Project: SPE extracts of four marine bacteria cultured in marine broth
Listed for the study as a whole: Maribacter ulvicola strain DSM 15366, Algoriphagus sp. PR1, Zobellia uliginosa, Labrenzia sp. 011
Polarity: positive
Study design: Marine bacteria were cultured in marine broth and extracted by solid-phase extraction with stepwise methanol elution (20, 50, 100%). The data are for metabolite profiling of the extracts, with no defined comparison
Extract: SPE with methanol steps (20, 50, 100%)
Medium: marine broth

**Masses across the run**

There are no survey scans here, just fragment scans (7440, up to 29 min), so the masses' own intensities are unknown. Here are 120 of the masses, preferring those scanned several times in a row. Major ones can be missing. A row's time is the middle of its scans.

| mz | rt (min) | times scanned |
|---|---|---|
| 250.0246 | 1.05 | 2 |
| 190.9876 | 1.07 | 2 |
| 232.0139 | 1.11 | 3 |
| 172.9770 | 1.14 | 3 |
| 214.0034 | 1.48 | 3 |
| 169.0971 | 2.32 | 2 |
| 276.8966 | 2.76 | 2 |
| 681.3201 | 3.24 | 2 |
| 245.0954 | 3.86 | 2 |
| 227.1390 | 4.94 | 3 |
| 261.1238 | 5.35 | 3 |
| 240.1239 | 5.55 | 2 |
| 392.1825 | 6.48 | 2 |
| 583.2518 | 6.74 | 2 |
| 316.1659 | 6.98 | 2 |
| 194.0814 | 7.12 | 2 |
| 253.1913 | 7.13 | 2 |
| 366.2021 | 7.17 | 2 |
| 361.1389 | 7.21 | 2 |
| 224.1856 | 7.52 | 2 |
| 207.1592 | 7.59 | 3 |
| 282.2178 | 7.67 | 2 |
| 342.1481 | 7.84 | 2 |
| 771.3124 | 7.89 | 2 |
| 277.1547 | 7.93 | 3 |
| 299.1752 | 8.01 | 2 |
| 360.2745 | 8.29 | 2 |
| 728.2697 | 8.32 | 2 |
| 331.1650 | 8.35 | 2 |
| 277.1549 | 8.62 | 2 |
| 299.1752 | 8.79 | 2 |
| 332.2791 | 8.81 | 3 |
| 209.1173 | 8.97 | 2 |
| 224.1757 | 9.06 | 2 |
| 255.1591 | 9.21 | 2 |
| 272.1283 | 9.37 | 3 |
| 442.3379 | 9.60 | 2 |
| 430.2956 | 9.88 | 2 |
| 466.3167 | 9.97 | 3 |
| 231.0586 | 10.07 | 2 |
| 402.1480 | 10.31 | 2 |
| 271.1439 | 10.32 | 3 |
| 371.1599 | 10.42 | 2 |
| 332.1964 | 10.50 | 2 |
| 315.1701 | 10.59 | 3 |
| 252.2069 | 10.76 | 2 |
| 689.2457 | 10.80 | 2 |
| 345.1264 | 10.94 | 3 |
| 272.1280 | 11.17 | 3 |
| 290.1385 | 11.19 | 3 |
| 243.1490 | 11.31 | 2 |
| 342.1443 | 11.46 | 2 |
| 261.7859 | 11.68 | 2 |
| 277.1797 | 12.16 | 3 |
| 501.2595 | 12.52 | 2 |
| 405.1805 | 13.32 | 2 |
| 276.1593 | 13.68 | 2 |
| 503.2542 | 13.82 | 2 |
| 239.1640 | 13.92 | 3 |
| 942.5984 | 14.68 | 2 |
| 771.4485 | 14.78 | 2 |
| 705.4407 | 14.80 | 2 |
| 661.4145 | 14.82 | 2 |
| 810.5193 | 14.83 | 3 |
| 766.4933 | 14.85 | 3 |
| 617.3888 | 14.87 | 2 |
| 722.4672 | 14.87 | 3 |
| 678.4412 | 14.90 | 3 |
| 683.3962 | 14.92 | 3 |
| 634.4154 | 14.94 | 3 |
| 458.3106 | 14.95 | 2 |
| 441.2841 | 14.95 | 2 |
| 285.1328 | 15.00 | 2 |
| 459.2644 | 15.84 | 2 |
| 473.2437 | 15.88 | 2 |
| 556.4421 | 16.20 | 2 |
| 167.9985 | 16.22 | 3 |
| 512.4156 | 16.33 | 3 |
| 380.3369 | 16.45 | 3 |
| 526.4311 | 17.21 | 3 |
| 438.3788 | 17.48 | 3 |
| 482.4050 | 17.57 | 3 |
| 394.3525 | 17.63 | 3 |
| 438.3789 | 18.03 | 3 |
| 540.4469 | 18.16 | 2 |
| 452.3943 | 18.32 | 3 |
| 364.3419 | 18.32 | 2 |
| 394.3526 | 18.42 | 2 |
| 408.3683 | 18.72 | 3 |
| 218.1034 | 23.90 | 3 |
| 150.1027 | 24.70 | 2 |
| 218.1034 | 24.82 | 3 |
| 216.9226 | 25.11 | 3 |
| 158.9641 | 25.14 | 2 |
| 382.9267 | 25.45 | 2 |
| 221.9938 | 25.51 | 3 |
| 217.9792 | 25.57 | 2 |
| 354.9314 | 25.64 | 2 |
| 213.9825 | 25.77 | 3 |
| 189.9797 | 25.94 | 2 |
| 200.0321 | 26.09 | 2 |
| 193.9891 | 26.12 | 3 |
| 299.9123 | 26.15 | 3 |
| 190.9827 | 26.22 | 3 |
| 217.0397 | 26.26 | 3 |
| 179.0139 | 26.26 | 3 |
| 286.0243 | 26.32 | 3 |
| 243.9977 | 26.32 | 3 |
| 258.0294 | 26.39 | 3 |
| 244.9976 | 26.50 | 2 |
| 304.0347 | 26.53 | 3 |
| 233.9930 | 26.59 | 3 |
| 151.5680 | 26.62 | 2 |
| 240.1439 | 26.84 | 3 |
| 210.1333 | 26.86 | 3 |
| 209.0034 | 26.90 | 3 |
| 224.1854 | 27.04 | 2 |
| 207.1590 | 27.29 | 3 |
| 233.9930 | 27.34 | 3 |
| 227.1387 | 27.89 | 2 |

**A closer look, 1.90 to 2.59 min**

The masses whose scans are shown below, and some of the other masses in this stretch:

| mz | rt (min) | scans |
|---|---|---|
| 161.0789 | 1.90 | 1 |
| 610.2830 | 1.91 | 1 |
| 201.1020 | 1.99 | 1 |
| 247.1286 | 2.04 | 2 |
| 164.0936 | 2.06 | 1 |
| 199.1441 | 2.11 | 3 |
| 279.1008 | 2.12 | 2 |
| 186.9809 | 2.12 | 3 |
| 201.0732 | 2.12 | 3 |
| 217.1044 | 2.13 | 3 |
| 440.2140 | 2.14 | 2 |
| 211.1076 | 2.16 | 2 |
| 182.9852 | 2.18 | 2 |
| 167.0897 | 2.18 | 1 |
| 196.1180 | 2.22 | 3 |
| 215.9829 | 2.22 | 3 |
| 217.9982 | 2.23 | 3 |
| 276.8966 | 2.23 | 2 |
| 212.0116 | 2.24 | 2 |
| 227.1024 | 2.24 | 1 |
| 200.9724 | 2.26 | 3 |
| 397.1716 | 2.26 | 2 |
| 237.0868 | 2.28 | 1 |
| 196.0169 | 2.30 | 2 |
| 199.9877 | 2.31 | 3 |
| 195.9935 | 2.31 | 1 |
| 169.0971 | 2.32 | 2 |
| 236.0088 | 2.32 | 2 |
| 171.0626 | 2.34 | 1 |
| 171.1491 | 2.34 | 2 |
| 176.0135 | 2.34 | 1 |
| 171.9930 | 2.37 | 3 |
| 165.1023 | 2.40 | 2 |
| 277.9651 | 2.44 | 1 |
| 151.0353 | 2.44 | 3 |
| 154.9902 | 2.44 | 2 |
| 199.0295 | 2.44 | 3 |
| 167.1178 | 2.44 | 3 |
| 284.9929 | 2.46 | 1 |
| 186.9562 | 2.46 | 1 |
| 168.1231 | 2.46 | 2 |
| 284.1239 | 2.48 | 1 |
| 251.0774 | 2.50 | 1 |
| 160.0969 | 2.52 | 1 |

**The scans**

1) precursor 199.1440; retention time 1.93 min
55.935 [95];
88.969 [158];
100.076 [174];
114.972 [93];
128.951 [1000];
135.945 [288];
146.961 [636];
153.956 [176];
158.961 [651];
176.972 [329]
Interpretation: Reads as inorganic or metal-containing ion.

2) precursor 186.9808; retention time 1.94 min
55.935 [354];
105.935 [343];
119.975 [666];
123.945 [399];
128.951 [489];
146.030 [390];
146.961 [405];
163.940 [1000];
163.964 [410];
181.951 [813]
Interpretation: Reads as inorganic or metal-containing ion.

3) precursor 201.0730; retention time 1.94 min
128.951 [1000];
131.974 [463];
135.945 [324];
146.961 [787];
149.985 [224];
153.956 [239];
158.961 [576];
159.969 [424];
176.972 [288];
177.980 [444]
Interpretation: Reads as inorganic or metal-containing ion.

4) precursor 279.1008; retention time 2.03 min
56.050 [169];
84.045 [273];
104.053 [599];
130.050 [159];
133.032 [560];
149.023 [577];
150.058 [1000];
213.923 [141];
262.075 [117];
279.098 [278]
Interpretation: [M+H]+, C10H18N2O5S, CSCCC(NC(=O)CCC(N)C(=O)O)C(=O)O, gamma-Glutamylmethionine [level 2]. Compound class: Organic acids and derivatives > Carboxylic acids and derivatives.
Peak formulas, by exact mass: m/z 262.075 C10H16NO5S+; m/z 150.058 C5H12NO2S+ from *NC(CCSC)C(=O)O; m/z 133.032 C5H9O2S+ from *C(CCSC)C(=O)O; m/z 130.050 C5H8NO3+ from *C(=O)CCC(N)C(=O)O; m/z 104.053 C4H10NS+; m/z 84.045 C4H6NO+; m/z 56.050 C3H6N+

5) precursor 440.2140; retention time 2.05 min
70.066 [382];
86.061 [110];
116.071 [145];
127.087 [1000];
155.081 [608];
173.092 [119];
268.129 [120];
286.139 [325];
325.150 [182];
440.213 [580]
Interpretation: Tentatively NCC(=O)N1CCCC1C(=O)N1CC(O)CC1C(=O)NCC(=O)N1CCCC1C(=O)O or a related isomer (C19H29N5O7, [M+H]+).
Peak formulas, by exact mass: m/z 440.213 precursor; m/z 325.150 C14H21N4O5+; m/z 286.139 C12H20N3O5+; m/z 268.129 C12H18N3O4+; m/z 173.092 C7H13N2O3+; m/z 155.081 C7H11N2O2+; m/z 127.087 C6H11N2O+; m/z 116.071 C5H10NO2+; m/z 86.061 C4H8NO+; m/z 70.066 C4H8N+
Ranked candidates for C19H29N5O7 [M+H]+: NCC(=O)N1CCCC1C(=O)N1CC(O)CC1C(=O)NCC(=O)N1CCCC1C(=O)O, p=41%; other, p=59%

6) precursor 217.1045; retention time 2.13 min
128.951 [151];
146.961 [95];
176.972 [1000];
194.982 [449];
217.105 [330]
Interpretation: Reads as inorganic or metal-containing ion.

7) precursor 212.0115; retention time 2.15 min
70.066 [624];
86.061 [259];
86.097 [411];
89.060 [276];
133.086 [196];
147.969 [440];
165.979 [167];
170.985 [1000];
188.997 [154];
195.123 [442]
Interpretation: Reads as metal adduct ion.

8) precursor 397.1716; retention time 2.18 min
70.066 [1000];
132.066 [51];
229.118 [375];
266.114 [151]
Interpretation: C17H25N4O7+; most likely C17H24N4O7 as [M+H]+. No structure assigned.
Peak formulas, by exact mass: m/z 266.114 C12H16N3O4+; m/z 229.118 C10H17N2O4+; m/z 132.066 C5H10NO3+; m/z 70.066 C4H8N+
Ranked candidates for C17H24N4O7 [M+H]+: O=C1CCC(C(=O)NCC(=O)N2CCCC2C(=O)N2CC(O)CC2C(=O)O)N1 (in silico), p=17%; other, p=83%

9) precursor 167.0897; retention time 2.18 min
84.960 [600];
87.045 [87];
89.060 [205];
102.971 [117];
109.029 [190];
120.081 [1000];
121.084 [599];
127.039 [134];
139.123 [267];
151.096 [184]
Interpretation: Neutral losses: CH2O2 to 121.084. No formula scored well. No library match.

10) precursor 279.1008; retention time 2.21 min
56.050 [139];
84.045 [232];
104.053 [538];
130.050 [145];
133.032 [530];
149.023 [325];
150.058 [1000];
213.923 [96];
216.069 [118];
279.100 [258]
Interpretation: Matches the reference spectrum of gamma-Glutamylmethionine. Formula C10H18N2O5S, ion [M+H]+, structure S(C)CCC(NC(=O)CCC(N)C(=O)O)C(=O)O.
Peak formulas, by exact mass: m/z 279.100 precursor; m/z 216.069 C9H14NO3S+; m/z 150.058 C5H12NO2S+ from *NC(CCSC)C(=O)O; m/z 133.032 C5H9O2S+ from *C(CCSC)C(=O)O; m/z 130.050 C5H8NO3+ from *C(=O)CCC(N)C(=O)O; m/z 104.053 C4H10NS+; m/z 84.045 C4H6NO+; m/z 56.050 C3H6N+

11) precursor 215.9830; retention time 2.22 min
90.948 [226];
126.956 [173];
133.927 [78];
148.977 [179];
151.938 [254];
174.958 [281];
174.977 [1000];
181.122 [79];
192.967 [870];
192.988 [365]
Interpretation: Reads as inorganic or metal-containing ion.

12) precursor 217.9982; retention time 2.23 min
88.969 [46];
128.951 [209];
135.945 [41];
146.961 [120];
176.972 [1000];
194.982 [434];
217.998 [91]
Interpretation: Reads as inorganic or metal-containing ion.

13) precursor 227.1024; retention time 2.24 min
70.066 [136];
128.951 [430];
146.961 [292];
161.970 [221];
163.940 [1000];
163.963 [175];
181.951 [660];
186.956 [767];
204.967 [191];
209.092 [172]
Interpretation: C10H15N2O4+; most likely C10H14N2O4 as [M+H]+. No structure assigned. Much of the strong signal is not assigned to this ion.

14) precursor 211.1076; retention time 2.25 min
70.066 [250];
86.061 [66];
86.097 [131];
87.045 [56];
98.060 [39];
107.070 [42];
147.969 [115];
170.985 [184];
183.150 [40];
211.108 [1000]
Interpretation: C10H15N2O3+; most likely C10H14N2O3 as [M+H]+. No structure assigned.
Peak formulas, by exact mass: m/z 211.108 precursor; m/z 107.070 C4H11O3+; m/z 98.060 C5H8NO+; m/z 87.045 C4H7O2+; m/z 86.097 C5H12N+; m/z 86.061 C4H8NO+; m/z 70.066 C4H8N+
Ranked candidates for C10H14N2O3 [M+H]+: Cyclic-Pro-hyp, O=C1C2CC(O)CN2C(=O)C2CCCN12, p=20%; other, p=80%

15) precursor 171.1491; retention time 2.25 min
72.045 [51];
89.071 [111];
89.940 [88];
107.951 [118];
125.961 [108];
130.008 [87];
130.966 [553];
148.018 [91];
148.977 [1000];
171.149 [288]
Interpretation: Tentative composition C9H19N2O+. Much of the strong signal is not assigned to this ion.

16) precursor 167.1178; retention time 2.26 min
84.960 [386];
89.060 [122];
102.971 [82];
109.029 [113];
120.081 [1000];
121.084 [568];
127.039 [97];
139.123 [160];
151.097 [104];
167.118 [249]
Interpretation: C9H15N2O+; most likely C9H14N2O as [M+H]+. No structure assigned.

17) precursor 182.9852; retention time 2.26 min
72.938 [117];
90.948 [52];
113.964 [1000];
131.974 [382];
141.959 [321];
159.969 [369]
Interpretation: Reads as inorganic or metal-containing ion.

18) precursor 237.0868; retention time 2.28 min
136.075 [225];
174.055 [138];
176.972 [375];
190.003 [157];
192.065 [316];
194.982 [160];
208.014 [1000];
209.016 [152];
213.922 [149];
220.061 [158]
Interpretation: Tentative composition C11H13N2O4+. Much of the strong signal is not assigned to this ion.

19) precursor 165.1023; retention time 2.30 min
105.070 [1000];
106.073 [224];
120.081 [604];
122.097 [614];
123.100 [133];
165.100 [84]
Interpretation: Composition C9H13N2O+; not identified further.
Peak formulas, by exact mass: m/z 122.097 C8H12N+; m/z 120.081 C8H10N+; m/z 105.070 C8H9+
Ranked candidates for C9H12N2O [M+H]+: Phenethylurea, NC(=O)NCCc1ccccc1, p=14%; other, p=86%

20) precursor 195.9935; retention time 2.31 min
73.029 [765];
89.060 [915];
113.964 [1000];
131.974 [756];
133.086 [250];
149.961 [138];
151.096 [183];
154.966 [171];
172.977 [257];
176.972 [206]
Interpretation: Reads as inorganic or metal-containing ion.

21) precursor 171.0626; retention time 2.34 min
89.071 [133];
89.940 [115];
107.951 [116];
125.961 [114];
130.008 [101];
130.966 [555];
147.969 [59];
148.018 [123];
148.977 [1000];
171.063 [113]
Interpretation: Tentative composition C6H12NaO4+. This spectrum alone may not be enough to confirm it. Much of the strong signal is not assigned to this ion.

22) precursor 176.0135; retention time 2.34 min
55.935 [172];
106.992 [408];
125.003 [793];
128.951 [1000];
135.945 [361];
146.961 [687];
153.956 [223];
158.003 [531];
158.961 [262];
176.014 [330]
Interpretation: Neutral losses: H2O to 158.003. No formula scored well. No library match.

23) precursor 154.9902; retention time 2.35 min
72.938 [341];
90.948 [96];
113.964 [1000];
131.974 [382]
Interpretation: Reads as inorganic or metal-containing ion.

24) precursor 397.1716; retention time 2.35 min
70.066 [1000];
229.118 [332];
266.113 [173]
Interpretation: C17H25N4O7+; most likely C17H24N4O7 as [M+H]+. No structure assigned.
Peak formulas, by exact mass: m/z 266.113 C12H16N3O4+; m/z 229.118 C10H17N2O4+; m/z 70.066 C4H8N+
Ranked candidates for C17H24N4O7 [M+H]+: O=C1CCC(C(=O)NCC(=O)N2CCCC2C(=O)N2CC(O)CC2C(=O)O)N1 (in silico), p=17%; other, p=83%

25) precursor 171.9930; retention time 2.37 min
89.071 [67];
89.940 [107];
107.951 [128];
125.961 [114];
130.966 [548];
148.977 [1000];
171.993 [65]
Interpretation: Reads as inorganic or metal-containing ion.

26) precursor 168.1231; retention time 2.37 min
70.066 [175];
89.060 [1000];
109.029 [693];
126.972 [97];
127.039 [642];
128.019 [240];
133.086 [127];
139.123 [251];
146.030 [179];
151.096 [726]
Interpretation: C6H18NO4+; most likely C6H14O4 as [M+NH4]+. No structure assigned.
Peak formulas, by exact mass: m/z 151.096 C6H15O4+; m/z 133.086 C6H13O3+; m/z 89.060 C4H9O2+
Ranked candidates for C6H14O4 [M+NH4]+: Triethylene glycol, OCCOCCOCCO, p=29%; 1-[1-(1-hydroxyethoxy)ethoxy]ethanol, CC(O)OC(C)OC(C)O, p=3%; other, p=68%

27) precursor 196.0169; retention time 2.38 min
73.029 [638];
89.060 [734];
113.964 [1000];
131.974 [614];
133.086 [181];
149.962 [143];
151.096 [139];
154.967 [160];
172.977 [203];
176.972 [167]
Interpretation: Likely iron adduct ion: FeC6H10N3O+.

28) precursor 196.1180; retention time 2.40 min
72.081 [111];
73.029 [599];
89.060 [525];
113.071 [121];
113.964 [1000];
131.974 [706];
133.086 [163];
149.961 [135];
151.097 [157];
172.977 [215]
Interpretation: Composition C7H18NO5+; not identified further. Much of the strong signal is not assigned to this ion.

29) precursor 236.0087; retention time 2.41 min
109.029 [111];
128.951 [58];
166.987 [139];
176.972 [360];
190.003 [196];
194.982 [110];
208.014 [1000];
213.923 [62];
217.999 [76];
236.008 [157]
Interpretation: Reads as inorganic or metal-containing ion.

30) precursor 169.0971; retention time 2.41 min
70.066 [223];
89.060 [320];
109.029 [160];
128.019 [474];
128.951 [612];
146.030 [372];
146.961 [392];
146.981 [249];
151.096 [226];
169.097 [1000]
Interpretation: Tentative composition C8H13N2O2+. Much of the strong signal is not assigned to this ion.

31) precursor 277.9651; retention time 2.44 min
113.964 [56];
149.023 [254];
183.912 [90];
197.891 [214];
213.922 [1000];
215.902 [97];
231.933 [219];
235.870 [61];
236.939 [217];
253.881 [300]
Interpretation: Reads as inorganic or metal-containing ion.

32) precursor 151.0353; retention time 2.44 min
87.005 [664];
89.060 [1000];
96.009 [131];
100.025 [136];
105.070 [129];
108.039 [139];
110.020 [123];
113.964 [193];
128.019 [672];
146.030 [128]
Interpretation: No formula scored well. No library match.

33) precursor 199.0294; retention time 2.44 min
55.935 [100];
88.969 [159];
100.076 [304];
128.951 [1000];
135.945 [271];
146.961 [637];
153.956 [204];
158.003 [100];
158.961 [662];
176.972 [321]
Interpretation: Reads as inorganic or metal-containing ion.

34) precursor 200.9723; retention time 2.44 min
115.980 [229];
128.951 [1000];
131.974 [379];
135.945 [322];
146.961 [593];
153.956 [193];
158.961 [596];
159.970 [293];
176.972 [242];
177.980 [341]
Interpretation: Likely iron adduct ion: FeC5H7NO4+.

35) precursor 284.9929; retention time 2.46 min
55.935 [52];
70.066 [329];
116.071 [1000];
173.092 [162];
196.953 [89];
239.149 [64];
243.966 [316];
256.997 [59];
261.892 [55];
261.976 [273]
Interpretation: Low-mass fragments fit 70.066 C4H8N+. Often a marker: 70.066 (proline immonium); isomers are possible. No formula scored well. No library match.

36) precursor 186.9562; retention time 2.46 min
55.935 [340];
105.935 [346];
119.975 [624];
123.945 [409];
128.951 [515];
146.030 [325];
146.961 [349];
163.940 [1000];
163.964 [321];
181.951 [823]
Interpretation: Reads as inorganic or metal-containing ion.

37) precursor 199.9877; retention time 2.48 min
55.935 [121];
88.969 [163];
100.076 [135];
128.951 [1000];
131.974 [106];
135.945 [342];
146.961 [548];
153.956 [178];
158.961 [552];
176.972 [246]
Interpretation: Reads as inorganic or metal-containing ion.

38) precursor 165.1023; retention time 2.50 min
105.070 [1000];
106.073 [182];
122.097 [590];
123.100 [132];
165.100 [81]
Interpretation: Composition C9H13N2O+; not identified further.
Peak formulas, by exact mass: m/z 122.097 C8H12N+; m/z 105.070 C8H9+
Ranked candidates for C9H12N2O [M+H]+: Phenethylurea, NC(=O)NCCc1ccccc1, p=15%; other, p=85%

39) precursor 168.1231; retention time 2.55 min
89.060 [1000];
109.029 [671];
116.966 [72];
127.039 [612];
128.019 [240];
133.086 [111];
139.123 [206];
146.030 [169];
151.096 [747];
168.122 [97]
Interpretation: C6H18NO4+; most likely C6H14O4 as [M+NH4]+. No structure assigned.

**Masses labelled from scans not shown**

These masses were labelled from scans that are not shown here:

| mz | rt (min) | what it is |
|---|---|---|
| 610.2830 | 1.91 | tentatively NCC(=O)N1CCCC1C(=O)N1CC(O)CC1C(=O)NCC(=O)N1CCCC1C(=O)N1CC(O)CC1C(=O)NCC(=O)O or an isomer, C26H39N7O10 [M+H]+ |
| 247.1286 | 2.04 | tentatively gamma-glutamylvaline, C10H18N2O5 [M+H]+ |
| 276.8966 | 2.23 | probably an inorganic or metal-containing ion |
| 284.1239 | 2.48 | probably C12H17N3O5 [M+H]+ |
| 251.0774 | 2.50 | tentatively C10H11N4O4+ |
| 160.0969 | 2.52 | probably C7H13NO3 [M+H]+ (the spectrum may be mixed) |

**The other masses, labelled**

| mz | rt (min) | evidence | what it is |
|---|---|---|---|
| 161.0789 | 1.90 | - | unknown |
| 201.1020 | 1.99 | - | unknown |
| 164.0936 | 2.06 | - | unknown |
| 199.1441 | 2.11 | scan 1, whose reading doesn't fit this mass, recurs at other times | unknown (perhaps background, or a peak's tail) |
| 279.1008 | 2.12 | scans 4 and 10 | putatively gamma-Glutamylmethionine, C10H18N2O5S [M+H]+ |
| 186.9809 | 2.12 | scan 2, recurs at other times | probably an inorganic or metal-containing ion (perhaps background, or a peak's tail) |
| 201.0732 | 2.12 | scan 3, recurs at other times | probably an inorganic or metal-containing ion (perhaps background, or a peak's tail) |
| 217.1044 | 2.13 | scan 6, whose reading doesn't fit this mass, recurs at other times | unknown (perhaps background, or a peak's tail) |
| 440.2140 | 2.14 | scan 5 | tentatively NCC(=O)N1CCCC1C(=O)N1CC(O)CC1C(=O)NCC(=O)N1CCCC1C(=O)O or an isomer, C19H29N5O7 [M+H]+ |
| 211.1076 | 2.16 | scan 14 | probably C10H14N2O3 [M+H]+ |
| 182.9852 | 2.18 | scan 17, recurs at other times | probably an inorganic or metal-containing ion (perhaps background, or a peak's tail) |
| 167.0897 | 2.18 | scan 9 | unknown |
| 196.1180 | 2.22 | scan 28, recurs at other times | probably C7H18NO5+ (the spectrum may be mixed) (perhaps background, or a peak's tail) |
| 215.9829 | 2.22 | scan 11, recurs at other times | probably an inorganic or metal-containing ion (perhaps background, or a peak's tail) |
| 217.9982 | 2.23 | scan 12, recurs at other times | probably an inorganic or metal-containing ion (perhaps background, or a peak's tail) |
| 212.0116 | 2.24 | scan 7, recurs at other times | probably a metal adduct ion (perhaps background, or a peak's tail) |
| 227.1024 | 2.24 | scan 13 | probably C10H14N2O4 [M+H]+ (the spectrum may be mixed) |
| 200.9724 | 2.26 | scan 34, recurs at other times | probably an iron adduct ion (perhaps background, or a peak's tail) |
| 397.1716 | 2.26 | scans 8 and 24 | probably C17H24N4O7 [M+H]+ |
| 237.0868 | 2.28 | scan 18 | tentatively C11H13N2O4+ (the spectrum may be mixed) |
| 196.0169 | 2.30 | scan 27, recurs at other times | probably an iron adduct ion (perhaps background, or a peak's tail) |
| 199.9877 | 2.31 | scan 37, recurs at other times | probably an inorganic or metal-containing ion (perhaps background, or a peak's tail) |
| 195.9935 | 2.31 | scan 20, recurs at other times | probably an inorganic or metal-containing ion (perhaps background, or a peak's tail) |
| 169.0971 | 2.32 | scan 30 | tentatively C8H13N2O2+ (the spectrum may be mixed) |
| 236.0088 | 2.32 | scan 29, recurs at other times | probably an inorganic or metal-containing ion (perhaps background, or a peak's tail) |
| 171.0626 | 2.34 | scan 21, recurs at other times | tentatively C6H12NaO4+ (the spectrum may be mixed) (perhaps background, or a peak's tail) |
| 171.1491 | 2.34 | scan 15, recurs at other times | tentatively C9H19N2O+ (the spectrum may be mixed) (perhaps background, or a peak's tail) |
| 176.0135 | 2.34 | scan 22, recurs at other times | unknown (perhaps background, or a peak's tail) |
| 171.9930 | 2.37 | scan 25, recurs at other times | probably an inorganic or metal-containing ion (perhaps background, or a peak's tail) |
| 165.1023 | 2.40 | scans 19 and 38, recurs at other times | C9H13N2O+ (perhaps background, or a peak's tail) |
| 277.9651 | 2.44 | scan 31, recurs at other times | probably an inorganic or metal-containing ion (perhaps background, or a peak's tail) |
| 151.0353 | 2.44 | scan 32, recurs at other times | unknown (perhaps background, or a peak's tail) |
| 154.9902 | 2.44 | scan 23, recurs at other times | probably an inorganic or metal-containing ion (perhaps background, or a peak's tail) |
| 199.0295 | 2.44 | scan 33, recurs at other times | probably an inorganic or metal-containing ion (perhaps background, or a peak's tail) |
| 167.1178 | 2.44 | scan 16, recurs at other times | probably C9H14N2O [M+H]+ (perhaps background, or a peak's tail) |
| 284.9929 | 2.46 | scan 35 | unknown |
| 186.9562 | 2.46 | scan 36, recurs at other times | probably an inorganic or metal-containing ion (perhaps background, or a peak's tail) |
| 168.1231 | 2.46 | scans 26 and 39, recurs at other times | probably C6H14O4 [M+NH4]+ (perhaps background, or a peak's tail) |